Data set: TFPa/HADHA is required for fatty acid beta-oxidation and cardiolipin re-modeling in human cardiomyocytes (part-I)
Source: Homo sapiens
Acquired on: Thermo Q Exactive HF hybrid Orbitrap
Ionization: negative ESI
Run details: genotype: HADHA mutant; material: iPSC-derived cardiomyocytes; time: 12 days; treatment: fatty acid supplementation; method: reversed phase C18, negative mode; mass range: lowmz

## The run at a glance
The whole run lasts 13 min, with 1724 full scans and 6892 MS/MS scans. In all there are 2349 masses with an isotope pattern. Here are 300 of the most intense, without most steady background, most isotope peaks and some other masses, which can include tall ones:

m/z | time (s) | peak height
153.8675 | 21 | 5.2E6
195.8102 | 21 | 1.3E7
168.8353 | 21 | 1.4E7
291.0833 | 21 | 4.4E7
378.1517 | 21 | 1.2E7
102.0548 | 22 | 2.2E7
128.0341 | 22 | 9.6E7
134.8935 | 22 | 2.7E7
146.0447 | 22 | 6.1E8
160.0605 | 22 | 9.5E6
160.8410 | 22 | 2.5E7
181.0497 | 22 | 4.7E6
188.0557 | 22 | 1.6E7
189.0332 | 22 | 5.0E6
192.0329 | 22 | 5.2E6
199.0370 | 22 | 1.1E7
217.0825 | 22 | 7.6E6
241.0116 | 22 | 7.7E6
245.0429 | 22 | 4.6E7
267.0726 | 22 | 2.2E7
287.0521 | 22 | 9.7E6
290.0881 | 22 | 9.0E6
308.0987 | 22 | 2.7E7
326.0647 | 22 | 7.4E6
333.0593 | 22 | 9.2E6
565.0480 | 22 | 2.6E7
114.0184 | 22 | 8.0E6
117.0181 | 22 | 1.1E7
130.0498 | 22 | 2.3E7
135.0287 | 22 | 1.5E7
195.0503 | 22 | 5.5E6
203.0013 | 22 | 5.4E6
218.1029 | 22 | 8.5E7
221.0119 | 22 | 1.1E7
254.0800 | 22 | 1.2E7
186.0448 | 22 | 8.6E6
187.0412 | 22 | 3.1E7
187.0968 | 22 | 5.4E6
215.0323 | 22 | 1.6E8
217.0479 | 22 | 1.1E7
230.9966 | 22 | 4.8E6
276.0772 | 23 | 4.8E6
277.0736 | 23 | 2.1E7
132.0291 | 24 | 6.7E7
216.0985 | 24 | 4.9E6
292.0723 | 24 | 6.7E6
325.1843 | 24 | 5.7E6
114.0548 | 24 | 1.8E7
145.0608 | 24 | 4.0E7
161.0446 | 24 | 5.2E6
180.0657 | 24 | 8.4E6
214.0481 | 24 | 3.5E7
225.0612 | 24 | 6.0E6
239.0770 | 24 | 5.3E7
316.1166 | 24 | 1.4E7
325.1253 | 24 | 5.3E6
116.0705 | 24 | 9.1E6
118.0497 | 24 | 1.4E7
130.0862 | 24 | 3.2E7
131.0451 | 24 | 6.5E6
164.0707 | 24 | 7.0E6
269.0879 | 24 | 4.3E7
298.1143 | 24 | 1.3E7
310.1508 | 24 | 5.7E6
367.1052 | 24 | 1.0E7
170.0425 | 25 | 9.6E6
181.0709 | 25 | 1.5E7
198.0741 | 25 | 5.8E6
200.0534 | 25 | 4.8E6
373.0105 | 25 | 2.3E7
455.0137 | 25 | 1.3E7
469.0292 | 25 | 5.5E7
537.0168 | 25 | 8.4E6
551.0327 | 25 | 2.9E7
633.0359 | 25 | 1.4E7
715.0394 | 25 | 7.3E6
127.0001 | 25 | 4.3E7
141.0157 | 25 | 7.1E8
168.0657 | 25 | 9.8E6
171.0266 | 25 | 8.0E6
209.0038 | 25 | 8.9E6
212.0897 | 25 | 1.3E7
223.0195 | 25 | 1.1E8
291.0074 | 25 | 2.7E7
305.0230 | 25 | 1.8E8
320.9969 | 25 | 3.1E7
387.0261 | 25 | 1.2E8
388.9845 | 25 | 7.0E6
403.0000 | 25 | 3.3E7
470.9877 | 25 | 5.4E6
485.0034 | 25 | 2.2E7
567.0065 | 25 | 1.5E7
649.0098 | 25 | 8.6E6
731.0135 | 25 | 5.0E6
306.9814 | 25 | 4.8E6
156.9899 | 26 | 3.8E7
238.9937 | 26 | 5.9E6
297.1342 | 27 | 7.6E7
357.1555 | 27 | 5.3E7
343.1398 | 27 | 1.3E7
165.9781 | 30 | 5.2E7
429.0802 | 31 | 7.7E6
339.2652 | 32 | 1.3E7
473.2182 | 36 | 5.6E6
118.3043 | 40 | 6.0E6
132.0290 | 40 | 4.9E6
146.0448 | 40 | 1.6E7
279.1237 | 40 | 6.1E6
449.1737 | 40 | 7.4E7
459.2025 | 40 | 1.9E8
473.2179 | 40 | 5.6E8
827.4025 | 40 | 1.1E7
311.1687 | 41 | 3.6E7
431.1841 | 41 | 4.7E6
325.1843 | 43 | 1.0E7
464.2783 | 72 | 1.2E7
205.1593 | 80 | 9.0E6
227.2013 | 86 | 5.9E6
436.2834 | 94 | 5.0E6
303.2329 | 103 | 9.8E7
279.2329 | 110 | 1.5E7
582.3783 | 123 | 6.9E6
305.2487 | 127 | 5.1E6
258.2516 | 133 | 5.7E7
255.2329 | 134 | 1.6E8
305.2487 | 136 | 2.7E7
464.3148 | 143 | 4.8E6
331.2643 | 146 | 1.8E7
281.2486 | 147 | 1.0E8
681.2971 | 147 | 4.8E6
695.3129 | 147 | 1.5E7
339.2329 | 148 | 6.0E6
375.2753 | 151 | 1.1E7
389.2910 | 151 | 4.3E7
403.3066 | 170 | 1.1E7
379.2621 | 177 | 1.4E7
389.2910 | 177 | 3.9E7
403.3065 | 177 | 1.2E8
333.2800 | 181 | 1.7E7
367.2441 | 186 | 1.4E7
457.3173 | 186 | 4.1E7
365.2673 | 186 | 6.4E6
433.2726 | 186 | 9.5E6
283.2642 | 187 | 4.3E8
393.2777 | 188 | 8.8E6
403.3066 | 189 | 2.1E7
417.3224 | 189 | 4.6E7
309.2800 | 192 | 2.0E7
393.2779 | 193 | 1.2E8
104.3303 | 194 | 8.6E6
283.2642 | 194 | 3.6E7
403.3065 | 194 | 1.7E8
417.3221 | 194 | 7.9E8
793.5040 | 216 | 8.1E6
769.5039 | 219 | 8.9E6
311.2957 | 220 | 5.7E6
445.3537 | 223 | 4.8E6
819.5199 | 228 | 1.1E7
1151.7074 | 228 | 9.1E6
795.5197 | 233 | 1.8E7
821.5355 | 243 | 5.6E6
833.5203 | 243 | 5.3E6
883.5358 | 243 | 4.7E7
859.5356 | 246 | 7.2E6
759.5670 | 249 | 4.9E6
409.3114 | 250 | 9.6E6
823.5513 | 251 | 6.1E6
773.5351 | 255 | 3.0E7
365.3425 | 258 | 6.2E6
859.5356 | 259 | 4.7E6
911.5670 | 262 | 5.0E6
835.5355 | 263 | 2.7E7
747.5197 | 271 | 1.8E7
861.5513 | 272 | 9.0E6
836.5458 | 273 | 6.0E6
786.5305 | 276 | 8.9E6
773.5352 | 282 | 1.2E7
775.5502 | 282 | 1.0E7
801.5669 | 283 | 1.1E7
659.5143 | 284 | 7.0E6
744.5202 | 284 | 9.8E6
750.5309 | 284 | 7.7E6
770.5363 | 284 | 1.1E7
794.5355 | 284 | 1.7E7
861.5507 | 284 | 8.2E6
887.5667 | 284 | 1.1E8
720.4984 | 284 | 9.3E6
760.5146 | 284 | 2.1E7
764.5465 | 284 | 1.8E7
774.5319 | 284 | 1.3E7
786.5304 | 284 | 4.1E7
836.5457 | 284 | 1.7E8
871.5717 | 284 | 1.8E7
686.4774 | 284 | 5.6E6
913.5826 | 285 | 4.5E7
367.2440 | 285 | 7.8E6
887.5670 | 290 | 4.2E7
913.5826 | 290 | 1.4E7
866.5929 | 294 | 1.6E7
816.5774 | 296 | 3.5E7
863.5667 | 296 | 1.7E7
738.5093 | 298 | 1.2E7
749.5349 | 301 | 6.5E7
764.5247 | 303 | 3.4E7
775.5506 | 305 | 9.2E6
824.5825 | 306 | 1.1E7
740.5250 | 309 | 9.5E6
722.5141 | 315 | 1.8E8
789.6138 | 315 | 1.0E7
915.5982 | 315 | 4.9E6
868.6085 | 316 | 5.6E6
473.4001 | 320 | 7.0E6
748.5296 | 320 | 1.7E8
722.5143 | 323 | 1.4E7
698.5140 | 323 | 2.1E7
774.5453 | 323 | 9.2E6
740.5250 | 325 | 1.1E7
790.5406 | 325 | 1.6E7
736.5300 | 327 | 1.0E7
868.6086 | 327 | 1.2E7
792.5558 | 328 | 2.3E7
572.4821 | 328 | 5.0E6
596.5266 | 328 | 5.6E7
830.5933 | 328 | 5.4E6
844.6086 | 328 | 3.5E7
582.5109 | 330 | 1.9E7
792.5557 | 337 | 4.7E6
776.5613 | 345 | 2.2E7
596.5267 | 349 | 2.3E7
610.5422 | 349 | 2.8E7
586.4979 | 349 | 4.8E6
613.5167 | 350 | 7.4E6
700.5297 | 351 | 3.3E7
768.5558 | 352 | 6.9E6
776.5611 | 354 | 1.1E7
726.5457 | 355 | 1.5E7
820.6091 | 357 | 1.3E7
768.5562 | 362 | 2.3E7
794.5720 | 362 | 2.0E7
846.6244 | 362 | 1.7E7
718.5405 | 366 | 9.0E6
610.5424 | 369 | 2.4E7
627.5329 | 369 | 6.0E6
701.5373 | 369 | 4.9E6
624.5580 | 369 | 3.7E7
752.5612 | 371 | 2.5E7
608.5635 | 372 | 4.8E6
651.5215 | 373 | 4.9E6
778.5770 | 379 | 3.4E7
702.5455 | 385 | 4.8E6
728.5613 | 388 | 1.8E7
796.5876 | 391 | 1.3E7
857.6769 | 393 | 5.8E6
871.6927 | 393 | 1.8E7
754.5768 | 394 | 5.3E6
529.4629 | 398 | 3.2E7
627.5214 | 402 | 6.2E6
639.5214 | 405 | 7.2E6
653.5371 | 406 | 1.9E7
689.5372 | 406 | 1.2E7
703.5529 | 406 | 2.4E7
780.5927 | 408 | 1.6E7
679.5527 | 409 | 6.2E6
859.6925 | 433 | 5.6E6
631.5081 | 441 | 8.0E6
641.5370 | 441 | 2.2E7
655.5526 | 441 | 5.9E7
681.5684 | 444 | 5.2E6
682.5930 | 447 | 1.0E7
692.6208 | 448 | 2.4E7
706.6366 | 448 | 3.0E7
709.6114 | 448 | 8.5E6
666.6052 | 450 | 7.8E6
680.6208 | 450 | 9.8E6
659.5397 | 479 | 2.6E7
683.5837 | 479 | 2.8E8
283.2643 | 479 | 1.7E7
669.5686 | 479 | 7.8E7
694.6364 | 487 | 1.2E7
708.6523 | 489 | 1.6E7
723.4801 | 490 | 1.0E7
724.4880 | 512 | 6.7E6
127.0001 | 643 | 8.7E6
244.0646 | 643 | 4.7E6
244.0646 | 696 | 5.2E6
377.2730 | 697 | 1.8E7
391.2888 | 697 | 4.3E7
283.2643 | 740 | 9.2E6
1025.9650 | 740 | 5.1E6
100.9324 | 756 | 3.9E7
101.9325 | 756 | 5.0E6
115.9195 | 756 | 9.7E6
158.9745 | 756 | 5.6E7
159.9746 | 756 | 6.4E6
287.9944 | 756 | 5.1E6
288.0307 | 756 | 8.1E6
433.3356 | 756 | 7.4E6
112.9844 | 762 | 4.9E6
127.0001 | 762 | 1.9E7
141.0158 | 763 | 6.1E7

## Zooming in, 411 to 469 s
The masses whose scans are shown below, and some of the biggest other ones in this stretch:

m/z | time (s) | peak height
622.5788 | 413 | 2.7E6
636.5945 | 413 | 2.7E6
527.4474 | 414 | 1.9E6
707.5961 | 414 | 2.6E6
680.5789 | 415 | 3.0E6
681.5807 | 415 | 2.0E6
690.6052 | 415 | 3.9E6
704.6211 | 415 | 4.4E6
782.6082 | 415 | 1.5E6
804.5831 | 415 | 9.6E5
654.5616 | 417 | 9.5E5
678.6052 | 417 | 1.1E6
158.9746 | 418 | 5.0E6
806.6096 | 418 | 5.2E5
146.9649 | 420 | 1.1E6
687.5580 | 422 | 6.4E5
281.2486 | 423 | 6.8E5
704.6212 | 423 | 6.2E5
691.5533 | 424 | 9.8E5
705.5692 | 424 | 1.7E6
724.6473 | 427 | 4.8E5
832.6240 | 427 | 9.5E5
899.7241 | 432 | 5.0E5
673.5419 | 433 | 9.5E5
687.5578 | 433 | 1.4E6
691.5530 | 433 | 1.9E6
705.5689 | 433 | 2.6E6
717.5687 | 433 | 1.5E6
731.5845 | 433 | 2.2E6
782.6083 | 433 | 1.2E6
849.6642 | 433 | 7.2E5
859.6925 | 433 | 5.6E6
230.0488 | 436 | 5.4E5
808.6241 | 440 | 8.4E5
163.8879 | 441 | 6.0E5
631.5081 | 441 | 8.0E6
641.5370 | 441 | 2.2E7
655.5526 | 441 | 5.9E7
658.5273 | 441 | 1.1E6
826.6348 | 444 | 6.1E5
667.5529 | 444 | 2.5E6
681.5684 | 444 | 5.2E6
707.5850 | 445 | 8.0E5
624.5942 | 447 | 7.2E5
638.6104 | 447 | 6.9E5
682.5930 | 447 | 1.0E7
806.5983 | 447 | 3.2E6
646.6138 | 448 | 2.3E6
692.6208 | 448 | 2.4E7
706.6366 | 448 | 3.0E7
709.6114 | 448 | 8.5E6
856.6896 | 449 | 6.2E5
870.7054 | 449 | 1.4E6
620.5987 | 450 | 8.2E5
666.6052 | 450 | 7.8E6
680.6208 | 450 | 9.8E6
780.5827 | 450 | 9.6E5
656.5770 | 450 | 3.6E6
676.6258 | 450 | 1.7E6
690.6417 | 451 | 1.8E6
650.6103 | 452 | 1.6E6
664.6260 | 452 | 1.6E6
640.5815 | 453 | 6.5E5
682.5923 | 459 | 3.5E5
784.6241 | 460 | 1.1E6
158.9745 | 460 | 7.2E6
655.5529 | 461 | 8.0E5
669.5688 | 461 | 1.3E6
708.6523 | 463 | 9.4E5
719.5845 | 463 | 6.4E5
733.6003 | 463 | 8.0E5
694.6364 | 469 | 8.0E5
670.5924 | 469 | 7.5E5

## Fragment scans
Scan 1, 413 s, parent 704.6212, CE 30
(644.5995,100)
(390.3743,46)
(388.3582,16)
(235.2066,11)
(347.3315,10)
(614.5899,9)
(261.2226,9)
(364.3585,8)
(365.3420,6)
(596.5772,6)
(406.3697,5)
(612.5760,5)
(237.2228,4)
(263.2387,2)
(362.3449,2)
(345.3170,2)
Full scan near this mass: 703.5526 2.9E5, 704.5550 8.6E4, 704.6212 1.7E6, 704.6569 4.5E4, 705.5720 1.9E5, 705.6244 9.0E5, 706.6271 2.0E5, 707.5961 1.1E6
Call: A weak lead: Cer 42:3;O2, C42H79NO3, [M+CH3COO]-. Confidence 0.61.
Fragment ions: 235.2066 C16H27O- | 261.2226 C18H29O- | 347.3315 C24H43O- | 364.3585 C24H46NO- | 365.3420 C24H45O2- | 388.3582 C26H46NO- | 390.3743 C26H48NO- | 406.3697 C26H48NO2- | 596.5772 C41H74NO- loss of C3H8O4 | 614.5899 C41H76NO2- loss of C3H6O3 | 644.5995 C42H78NO3- loss of C2H4O2

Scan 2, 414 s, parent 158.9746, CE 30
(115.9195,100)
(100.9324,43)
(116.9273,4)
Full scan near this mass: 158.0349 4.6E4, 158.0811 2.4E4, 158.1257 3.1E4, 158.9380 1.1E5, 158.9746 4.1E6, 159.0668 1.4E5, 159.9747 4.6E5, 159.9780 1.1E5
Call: Reads as inorganic or metal-containing ion. Confidence 0.80.

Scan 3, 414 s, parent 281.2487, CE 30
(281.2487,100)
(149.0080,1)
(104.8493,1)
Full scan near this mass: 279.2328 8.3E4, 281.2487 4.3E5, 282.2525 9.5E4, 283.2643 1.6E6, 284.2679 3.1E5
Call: Reads as inorganic or metal-containing ion. A better scan would help confirm this. Confidence 0.78.

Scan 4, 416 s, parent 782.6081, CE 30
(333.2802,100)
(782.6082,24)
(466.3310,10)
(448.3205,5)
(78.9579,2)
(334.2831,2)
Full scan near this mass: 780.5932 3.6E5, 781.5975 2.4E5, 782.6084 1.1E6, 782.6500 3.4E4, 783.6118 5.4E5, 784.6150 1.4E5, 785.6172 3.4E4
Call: C45H85NO7P-; most likely C45H86NO7P as [M-H]-. No structure assigned. Confidence 0.99.
Fragment ions: 333.2802 C22H37O2- | 448.3205 C23H47NO5P- | 466.3310 C23H49NO6P- | 782.6082 C45H85NO7P- (precursor)

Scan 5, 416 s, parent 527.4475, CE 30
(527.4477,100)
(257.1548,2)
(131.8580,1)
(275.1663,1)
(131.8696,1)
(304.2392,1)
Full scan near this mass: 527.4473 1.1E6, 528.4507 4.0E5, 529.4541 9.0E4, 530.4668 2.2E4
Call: C35H59O3-; most likely C35H60O3 as [M-H]-. No structure assigned.

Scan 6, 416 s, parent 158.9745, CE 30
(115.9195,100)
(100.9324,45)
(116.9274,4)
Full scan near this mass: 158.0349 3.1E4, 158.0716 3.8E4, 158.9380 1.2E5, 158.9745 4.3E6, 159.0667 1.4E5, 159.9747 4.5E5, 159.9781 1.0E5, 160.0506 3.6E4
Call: Reads as inorganic or metal-containing ion. Confidence 0.80.

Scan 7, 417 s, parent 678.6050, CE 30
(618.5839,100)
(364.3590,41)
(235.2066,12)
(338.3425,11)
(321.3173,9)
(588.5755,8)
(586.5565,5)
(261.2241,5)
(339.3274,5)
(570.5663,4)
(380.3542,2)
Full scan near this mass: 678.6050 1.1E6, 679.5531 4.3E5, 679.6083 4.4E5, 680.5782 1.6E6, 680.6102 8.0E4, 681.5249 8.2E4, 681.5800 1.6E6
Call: A weak lead: Cer 40:2;O2, C40H77NO3, [M+CH3COO]-. Confidence 0.67.
Fragment ions: 235.2066 C16H27O- | 338.3425 C22H44NO- | 339.3274 C22H43O2- | 364.3590 C24H46NO- | 586.5565 C39H72NO2- loss of C3H8O3 | 618.5839 C40H76NO3- loss of C2H4O2

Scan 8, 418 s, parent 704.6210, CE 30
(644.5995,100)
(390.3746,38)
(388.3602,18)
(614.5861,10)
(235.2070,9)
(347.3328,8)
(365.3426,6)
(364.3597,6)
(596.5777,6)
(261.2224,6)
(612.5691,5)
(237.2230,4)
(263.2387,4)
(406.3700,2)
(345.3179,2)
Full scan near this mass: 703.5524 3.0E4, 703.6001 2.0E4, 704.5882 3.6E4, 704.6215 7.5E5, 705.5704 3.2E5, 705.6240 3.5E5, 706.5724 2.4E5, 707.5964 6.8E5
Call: A weak lead: Cer 42:3;O2, C42H79NO3, [M+CH3COO]-. Confidence 0.61.
Fragment ions: 235.2070 C16H27O- | 237.2230 C16H29O- | 261.2224 C18H29O- | 263.2387 C18H31O- | 347.3328 C24H43O- | 365.3426 C24H45O2- | 390.3746 C26H48NO- | 596.5777 C41H74NO- loss of C3H8O4 | 644.5995 C42H78NO3- loss of C2H4O2

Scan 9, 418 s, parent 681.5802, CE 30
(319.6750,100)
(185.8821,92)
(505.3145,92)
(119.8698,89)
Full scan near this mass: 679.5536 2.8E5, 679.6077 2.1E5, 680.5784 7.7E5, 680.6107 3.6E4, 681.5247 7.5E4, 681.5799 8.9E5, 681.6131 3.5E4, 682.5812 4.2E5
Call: Reads as inorganic or metal-containing ion. Confidence 0.65.

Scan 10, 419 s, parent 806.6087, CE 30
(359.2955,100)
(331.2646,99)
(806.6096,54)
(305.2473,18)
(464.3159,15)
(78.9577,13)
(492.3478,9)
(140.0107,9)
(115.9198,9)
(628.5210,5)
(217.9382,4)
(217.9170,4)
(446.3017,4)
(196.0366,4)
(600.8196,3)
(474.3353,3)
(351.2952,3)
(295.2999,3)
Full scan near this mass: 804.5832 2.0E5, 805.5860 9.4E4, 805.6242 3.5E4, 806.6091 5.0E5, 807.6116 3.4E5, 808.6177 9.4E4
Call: C47H85NO7P-; most likely C47H86NO7P as [M-H]-. No structure assigned. Confidence 0.91.
Fragment ions: 331.2646 C22H35O2- | 359.2955 C24H39O2- | 464.3159 C23H47NO6P- | 806.6096 C47H85NO7P- (precursor)

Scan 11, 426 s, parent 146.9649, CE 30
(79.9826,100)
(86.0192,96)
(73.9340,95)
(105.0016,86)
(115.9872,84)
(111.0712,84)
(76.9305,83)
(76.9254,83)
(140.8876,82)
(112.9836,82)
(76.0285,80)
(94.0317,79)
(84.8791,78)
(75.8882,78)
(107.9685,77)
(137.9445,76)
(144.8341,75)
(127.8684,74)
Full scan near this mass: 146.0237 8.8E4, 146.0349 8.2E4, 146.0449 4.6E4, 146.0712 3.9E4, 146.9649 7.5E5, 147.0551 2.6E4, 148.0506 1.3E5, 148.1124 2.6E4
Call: Reads as inorganic or metal-containing ion. Confidence 0.65.

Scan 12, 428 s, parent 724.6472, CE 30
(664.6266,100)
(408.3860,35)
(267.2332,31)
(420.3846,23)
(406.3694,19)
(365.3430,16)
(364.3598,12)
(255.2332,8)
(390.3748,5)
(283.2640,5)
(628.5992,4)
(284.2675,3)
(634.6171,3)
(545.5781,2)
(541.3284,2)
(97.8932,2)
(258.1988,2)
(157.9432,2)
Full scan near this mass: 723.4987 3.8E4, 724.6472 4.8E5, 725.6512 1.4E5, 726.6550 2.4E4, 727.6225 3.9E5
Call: C42H83NO4, seen as [M+CH3COO]-: Cer 42:1;O3. Sum composition; the individual chains are not resolved.
Fragment ions: 255.2332 C16H31O2- | 267.2332 C17H31O2- | 365.3430 C24H45O2- | 390.3748 C26H48NO- | 406.3694 C26H48NO2- | 420.3846 C27H50NO2- | 664.6266 C42H82NO4- loss of C2H4O2

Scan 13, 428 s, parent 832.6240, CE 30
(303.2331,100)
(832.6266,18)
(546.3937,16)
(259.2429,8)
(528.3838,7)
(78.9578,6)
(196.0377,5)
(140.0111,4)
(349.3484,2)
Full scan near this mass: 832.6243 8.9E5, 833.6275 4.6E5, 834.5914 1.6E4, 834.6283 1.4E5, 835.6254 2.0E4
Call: C49H87NO7P-; most likely C49H88NO7P as [M-H]-. No structure assigned. Confidence 0.99. Class: Glycerophospholipids.
Fragment ions: 140.0111 C2H7NO4P- | 196.0377 C5H11NO5P- | 259.2429 C19H31- | 303.2331 C20H31O2- | 528.3838 C29H55NO5P- | 546.3937 C29H57NO6P- | 832.6266 C49H87NO7P- (precursor)

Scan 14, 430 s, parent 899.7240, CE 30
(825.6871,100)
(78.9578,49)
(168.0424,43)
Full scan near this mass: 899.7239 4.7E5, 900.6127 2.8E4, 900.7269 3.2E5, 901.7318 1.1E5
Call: Lipid SM 44:2;O2 (C49H97N2O6P, [M+CH3COO]-); chains and positions are not fixed. Confidence 1.00.
Fragment ions: 168.0424 C4H11NO4P- | 825.6871 C48H94N2O6P- loss of C3H6O2

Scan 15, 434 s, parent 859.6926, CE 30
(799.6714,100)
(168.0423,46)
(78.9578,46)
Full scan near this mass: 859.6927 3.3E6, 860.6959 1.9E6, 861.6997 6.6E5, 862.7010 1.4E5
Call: Fragments are those of a sphingomyelin. Mass fits SM 42:1;O2, C47H95N2O6P, as [M+HCOO]-. Only the total of carbons and double bonds is known.
Fragment ions: 168.0423 C4H11NO4P- | 799.6714 C46H92N2O6P- loss of C2H4O2

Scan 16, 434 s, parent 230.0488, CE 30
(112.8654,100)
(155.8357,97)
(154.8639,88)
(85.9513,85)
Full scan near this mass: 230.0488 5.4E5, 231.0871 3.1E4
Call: Reads as inorganic or metal-containing ion. Confidence 0.65.

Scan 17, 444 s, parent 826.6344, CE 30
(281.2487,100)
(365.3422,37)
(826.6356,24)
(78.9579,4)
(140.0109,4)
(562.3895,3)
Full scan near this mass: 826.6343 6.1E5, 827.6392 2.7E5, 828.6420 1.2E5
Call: [M-H]- of PE 18:1_24:1, C47H90NO8P (rule-based lipid annotation). Chain lengths come from the fragments; sn-positions and double-bond positions are open.
Fragment ions: 281.2487 C18H33O2- | 365.3422 C24H45O2- | 826.6356 C47H89NO8P- (precursor)

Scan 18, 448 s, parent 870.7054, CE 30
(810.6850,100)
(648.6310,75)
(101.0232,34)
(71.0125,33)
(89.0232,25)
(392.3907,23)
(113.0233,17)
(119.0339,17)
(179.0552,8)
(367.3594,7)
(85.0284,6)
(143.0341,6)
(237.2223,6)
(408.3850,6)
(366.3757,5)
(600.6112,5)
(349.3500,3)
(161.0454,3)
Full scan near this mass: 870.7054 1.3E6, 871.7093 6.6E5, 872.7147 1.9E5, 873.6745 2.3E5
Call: Lipid HexCer 42:1;O2 (C48H93NO8, [M+CH3COO]-); chains and positions are not fixed. Confidence 0.98.
Fragment ions: 143.0341 C6H7O4- | 179.0552 C6H11O6- | 237.2223 C16H29O- | 392.3907 C26H50NO- | 408.3850 C26H50NO2- | 648.6310 C42H82NO3- | 810.6850 C48H92NO8- loss of C2H4O2

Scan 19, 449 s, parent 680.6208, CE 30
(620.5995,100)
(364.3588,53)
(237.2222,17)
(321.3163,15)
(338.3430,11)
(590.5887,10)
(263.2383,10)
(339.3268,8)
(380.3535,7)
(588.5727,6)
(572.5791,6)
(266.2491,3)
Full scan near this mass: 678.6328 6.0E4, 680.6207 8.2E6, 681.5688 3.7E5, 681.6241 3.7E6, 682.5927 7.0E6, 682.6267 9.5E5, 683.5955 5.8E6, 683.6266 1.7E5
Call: Ion formula C42H82NO5-; adduct and structure open. Confidence 1.00.
Fragment ions: 237.2222 C16H29O- | 263.2383 C18H31O- | 321.3163 C22H41O- | 338.3430 C22H44NO- | 339.3268 C22H43O2- | 364.3588 C24H46NO- | 380.3535 C24H46NO2- | 572.5791 C39H74NO- loss of C3H8O4 | 588.5727 C39H74NO2- loss of C3H8O3 | 590.5887 C39H76NO2- loss of C3H6O3 | 620.5995 C40H78NO3- loss of C2H4O2

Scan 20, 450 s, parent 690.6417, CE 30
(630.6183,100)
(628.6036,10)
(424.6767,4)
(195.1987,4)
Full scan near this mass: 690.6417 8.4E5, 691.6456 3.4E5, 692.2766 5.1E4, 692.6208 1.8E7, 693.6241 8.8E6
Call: Ion formula probably C44H84NO4-. Confidence 0.64.
Fragment ions: 628.6036 C42H78NO2- loss of C2H6O2 | 630.6183 C42H80NO2- loss of C2H4O2

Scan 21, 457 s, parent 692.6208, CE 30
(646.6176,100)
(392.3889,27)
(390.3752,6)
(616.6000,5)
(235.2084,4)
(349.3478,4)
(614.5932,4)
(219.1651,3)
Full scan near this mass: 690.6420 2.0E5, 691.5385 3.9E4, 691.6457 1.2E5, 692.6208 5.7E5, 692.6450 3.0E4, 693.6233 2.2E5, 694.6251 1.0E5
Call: Ion formula C43H82NO5-; adduct and structure open. A better scan would help confirm this.

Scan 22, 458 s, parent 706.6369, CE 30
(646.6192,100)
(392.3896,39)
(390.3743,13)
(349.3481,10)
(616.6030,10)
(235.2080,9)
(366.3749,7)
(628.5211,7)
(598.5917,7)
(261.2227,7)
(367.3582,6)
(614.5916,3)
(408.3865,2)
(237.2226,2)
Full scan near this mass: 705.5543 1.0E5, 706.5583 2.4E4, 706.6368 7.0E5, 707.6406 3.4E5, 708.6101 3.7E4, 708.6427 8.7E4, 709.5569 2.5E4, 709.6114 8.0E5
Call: Elutes with scan 21, and the two masses fit one molecule, C42H81NO3, as [M+HCOO]- there and [M+CH3COO]- here. That would make the ion C44H84NO5-.

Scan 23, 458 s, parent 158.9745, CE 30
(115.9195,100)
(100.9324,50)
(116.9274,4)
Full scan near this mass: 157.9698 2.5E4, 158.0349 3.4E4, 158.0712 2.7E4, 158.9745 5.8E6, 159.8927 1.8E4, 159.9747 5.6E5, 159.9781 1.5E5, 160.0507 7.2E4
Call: Reads as inorganic or metal-containing ion. Confidence 0.80.

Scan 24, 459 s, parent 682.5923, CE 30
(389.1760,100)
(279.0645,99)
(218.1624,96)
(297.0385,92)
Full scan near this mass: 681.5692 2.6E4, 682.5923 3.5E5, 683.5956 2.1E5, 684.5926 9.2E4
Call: Ion formula probably C42H81ClNO3-. This ion alone may not settle the call. Much of the strong signal is not assigned to this ion.

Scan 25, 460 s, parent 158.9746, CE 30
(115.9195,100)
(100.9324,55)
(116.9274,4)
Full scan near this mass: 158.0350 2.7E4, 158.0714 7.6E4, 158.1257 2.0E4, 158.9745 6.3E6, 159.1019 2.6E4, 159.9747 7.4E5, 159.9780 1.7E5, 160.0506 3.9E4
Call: Reads as inorganic or metal-containing ion. Confidence 0.80.

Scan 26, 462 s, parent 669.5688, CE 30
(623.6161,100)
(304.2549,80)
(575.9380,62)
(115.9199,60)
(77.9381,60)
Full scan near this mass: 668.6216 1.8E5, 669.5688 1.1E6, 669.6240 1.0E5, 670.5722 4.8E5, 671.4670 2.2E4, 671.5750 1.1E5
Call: Ion formula probably C40H77O7-. Much of the strong signal is not assigned to this ion.

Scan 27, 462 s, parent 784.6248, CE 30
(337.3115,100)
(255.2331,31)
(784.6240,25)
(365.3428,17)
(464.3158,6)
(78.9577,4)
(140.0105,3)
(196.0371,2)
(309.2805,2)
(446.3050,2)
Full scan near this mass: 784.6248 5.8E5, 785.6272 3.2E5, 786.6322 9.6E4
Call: C45H87NO7P-; most likely C45H88NO7P as [M-H]-. No structure assigned. Confidence 0.98. Class: Glycerophospholipids.
Fragment ions: 255.2331 C16H31O2- | 337.3115 C22H41O2- | 365.3428 C24H45O2- | 464.3158 C23H47NO6P- | 784.6240 C45H87NO7P- (precursor)

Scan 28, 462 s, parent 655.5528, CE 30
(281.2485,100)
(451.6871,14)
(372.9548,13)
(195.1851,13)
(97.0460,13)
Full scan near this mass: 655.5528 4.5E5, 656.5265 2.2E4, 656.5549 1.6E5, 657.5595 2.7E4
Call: Candidate ion formulas, none certain: C39H75O7-, score 0.41. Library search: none.

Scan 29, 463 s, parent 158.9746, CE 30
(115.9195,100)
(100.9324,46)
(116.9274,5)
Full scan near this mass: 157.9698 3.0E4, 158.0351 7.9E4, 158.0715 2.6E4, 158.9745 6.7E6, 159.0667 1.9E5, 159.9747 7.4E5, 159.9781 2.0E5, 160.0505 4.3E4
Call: Reads as inorganic or metal-containing ion. Confidence 0.80.

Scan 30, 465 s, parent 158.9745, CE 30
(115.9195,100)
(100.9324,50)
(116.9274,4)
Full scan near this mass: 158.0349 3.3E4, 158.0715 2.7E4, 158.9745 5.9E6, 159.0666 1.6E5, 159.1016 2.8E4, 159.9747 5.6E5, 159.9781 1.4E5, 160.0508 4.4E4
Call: Reads as inorganic or metal-containing ion. Confidence 0.80.

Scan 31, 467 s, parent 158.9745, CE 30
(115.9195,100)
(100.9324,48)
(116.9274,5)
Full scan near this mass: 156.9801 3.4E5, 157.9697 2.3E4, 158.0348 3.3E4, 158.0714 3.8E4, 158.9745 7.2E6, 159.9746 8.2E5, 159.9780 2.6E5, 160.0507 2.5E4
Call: Reads as inorganic or metal-containing ion. Confidence 0.80.

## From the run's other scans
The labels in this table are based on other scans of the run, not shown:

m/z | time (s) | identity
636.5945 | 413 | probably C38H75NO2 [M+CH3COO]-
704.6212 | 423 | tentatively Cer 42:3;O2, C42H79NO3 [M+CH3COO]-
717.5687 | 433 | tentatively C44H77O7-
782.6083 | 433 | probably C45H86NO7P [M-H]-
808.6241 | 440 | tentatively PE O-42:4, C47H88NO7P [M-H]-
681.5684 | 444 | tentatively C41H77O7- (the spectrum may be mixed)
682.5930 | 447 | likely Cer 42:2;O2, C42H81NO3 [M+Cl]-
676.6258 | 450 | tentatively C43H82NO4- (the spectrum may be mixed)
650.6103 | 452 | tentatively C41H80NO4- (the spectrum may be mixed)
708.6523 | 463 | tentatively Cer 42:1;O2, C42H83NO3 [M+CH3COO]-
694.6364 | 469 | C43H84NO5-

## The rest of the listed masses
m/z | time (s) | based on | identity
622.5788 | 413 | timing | probably [M+HCOO]- of the molecule that gives 636.5945 (C38H75NO2)
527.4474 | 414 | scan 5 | probably C35H60O3 [M-H]-
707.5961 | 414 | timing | probably [M+NO3]- of the molecule that gives 704.6211 (tentatively Cer 42:3;O2)
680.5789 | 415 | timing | probably [M+Cl]- of the molecule that gives 704.6211 (tentatively Cer 42:3;O2)
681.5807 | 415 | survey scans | probably an isotope peak of 680.5789
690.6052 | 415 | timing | probably [M+HCOO]- of the molecule that gives 704.6211 (tentatively Cer 42:3;O2)
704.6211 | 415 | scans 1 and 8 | tentatively Cer 42:3;O2, C42H79NO3 [M+CH3COO]-
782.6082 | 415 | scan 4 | probably C45H86NO7P [M-H]-
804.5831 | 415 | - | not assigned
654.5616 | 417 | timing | probably [M+Cl]- of the molecule that gives 678.6052 (tentatively Cer 40:2;O2)
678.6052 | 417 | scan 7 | tentatively Cer 40:2;O2, C40H77NO3 [M+CH3COO]-
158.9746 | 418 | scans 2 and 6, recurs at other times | probably an inorganic or metal-containing ion (perhaps background, or a peak's tail)
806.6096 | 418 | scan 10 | probably C47H86NO7P [M-H]-
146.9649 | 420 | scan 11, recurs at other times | probably an inorganic or metal-containing ion (perhaps background, or a peak's tail)
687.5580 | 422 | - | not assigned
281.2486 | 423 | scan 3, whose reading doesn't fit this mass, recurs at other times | not assigned (perhaps background, or a peak's tail)
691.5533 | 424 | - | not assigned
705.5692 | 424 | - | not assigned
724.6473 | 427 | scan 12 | putatively Cer 42:1;O3, C42H83NO4 [M+CH3COO]-
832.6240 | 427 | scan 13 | probably C49H88NO7P [M-H]-
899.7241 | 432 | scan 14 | SM 44:2;O2, C49H97N2O6P [M+CH3COO]-
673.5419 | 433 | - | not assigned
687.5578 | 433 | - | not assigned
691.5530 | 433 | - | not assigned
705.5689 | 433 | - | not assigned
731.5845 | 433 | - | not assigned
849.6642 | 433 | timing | probably [M+Cl]- of the molecule that gives 859.6925 (SM 42:1;O2)
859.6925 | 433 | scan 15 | SM 42:1;O2, C47H95N2O6P [M+HCOO]-
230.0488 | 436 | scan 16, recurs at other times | probably an inorganic or metal-containing ion (perhaps background, or a peak's tail)
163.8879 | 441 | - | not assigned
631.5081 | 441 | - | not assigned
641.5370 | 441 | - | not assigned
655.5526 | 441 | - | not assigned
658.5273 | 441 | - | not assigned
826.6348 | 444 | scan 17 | PE 18:1_24:1, C47H90NO8P [M-H]-
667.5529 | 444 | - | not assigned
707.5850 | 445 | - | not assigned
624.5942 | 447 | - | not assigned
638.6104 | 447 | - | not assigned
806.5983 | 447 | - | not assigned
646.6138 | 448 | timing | probably [M-H]- of the molecule that gives 682.5930 (likely Cer 42:2;O2)
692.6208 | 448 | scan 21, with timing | probably [M+HCOO]- of the molecule that gives 682.5930 (likely Cer 42:2;O2)
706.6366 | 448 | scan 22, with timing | probably [M+CH3COO]- of the molecule that gives 682.5930 (likely Cer 42:2;O2)
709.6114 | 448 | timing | probably [M+NO3]- of the molecule that gives 682.5930 (likely Cer 42:2;O2)
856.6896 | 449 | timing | probably [M+HCOO]- of the molecule that gives 870.7054 (HexCer 42:1;O2)
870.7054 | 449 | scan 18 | HexCer 42:1;O2, C48H93NO8 [M+CH3COO]-
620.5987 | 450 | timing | probably [M-H]- of the molecule that gives 680.6208 (C40H79NO3)
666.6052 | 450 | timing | probably [M+HCOO]- of the molecule that gives 680.6208 (C40H79NO3)
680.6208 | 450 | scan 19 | C42H82NO5-, which with 620.5987, 666.6052 and 656.5770 fits [M+CH3COO]- of C40H79NO3
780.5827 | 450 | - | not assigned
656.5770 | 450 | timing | probably [M+Cl]- of the molecule that gives 680.6208 (C40H79NO3)
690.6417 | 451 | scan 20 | tentatively C44H84NO4-
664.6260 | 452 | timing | probably [M+CH3COO]- of the molecule that gives 650.6103 (tentatively C40H79NO2)
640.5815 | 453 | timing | probably [M+Cl]- of the molecule that gives 650.6103 (tentatively C40H79NO2)
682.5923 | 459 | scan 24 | tentatively C42H81ClNO3- (the spectrum may be mixed)
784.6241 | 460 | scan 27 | probably C45H88NO7P [M-H]-
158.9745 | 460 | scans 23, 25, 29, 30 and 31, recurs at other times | probably an inorganic or metal-containing ion (perhaps background, or a peak's tail)
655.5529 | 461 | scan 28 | not assigned
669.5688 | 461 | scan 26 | tentatively C40H77O7- (the spectrum may be mixed)
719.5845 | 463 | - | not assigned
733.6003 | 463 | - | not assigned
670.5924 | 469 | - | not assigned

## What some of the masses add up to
- At 413 s, 2 masses probably come from one molecule, C38H75NO2: 636.5945 [M+CH3COO]- and 622.5788 [M+HCOO]-.
- At 415 s, 4 masses probably come from one molecule, tentatively Cer 42:3;O2 (C42H79NO3): 704.6211 [M+CH3COO]-, 690.6052 [M+HCOO]-, 680.5789 [M+Cl]- and 707.5961 [M+NO3]-.
- At 417 s, 2 masses probably come from one molecule, tentatively Cer 40:2;O2 (C40H77NO3): 678.6052 [M+CH3COO]- and 654.5616 [M+Cl]-.
- At 433 s, 2 masses probably come from one molecule, SM 42:1;O2 (C47H95N2O6P): 859.6925 [M+HCOO]- and 849.6642 [M+Cl]-.
- At 447 s, 5 masses probably come from one molecule, likely Cer 42:2;O2 (C42H81NO3): 682.5930 [M+Cl]-, 646.6138 [M-H]-, 692.6208 [M+HCOO]-, 706.6366 [M+CH3COO]- and 709.6114 [M+NO3]-.
- At 449 s, 2 masses probably come from one molecule, HexCer 42:1;O2 (C48H93NO8): 870.7054 [M+CH3COO]- and 856.6896 [M+HCOO]-.
- At 450 s, 4 masses probably come from one molecule, C40H79NO3: 680.6208 [M+CH3COO]-, 620.5987 [M-H]-, 666.6052 [M+HCOO]- and 656.5770 [M+Cl]-.
- At 452 s, 3 masses probably come from one molecule, C40H79NO2: 650.6103 [M+HCOO]-, 664.6260 [M+CH3COO]- and 640.5815 [M+Cl]-.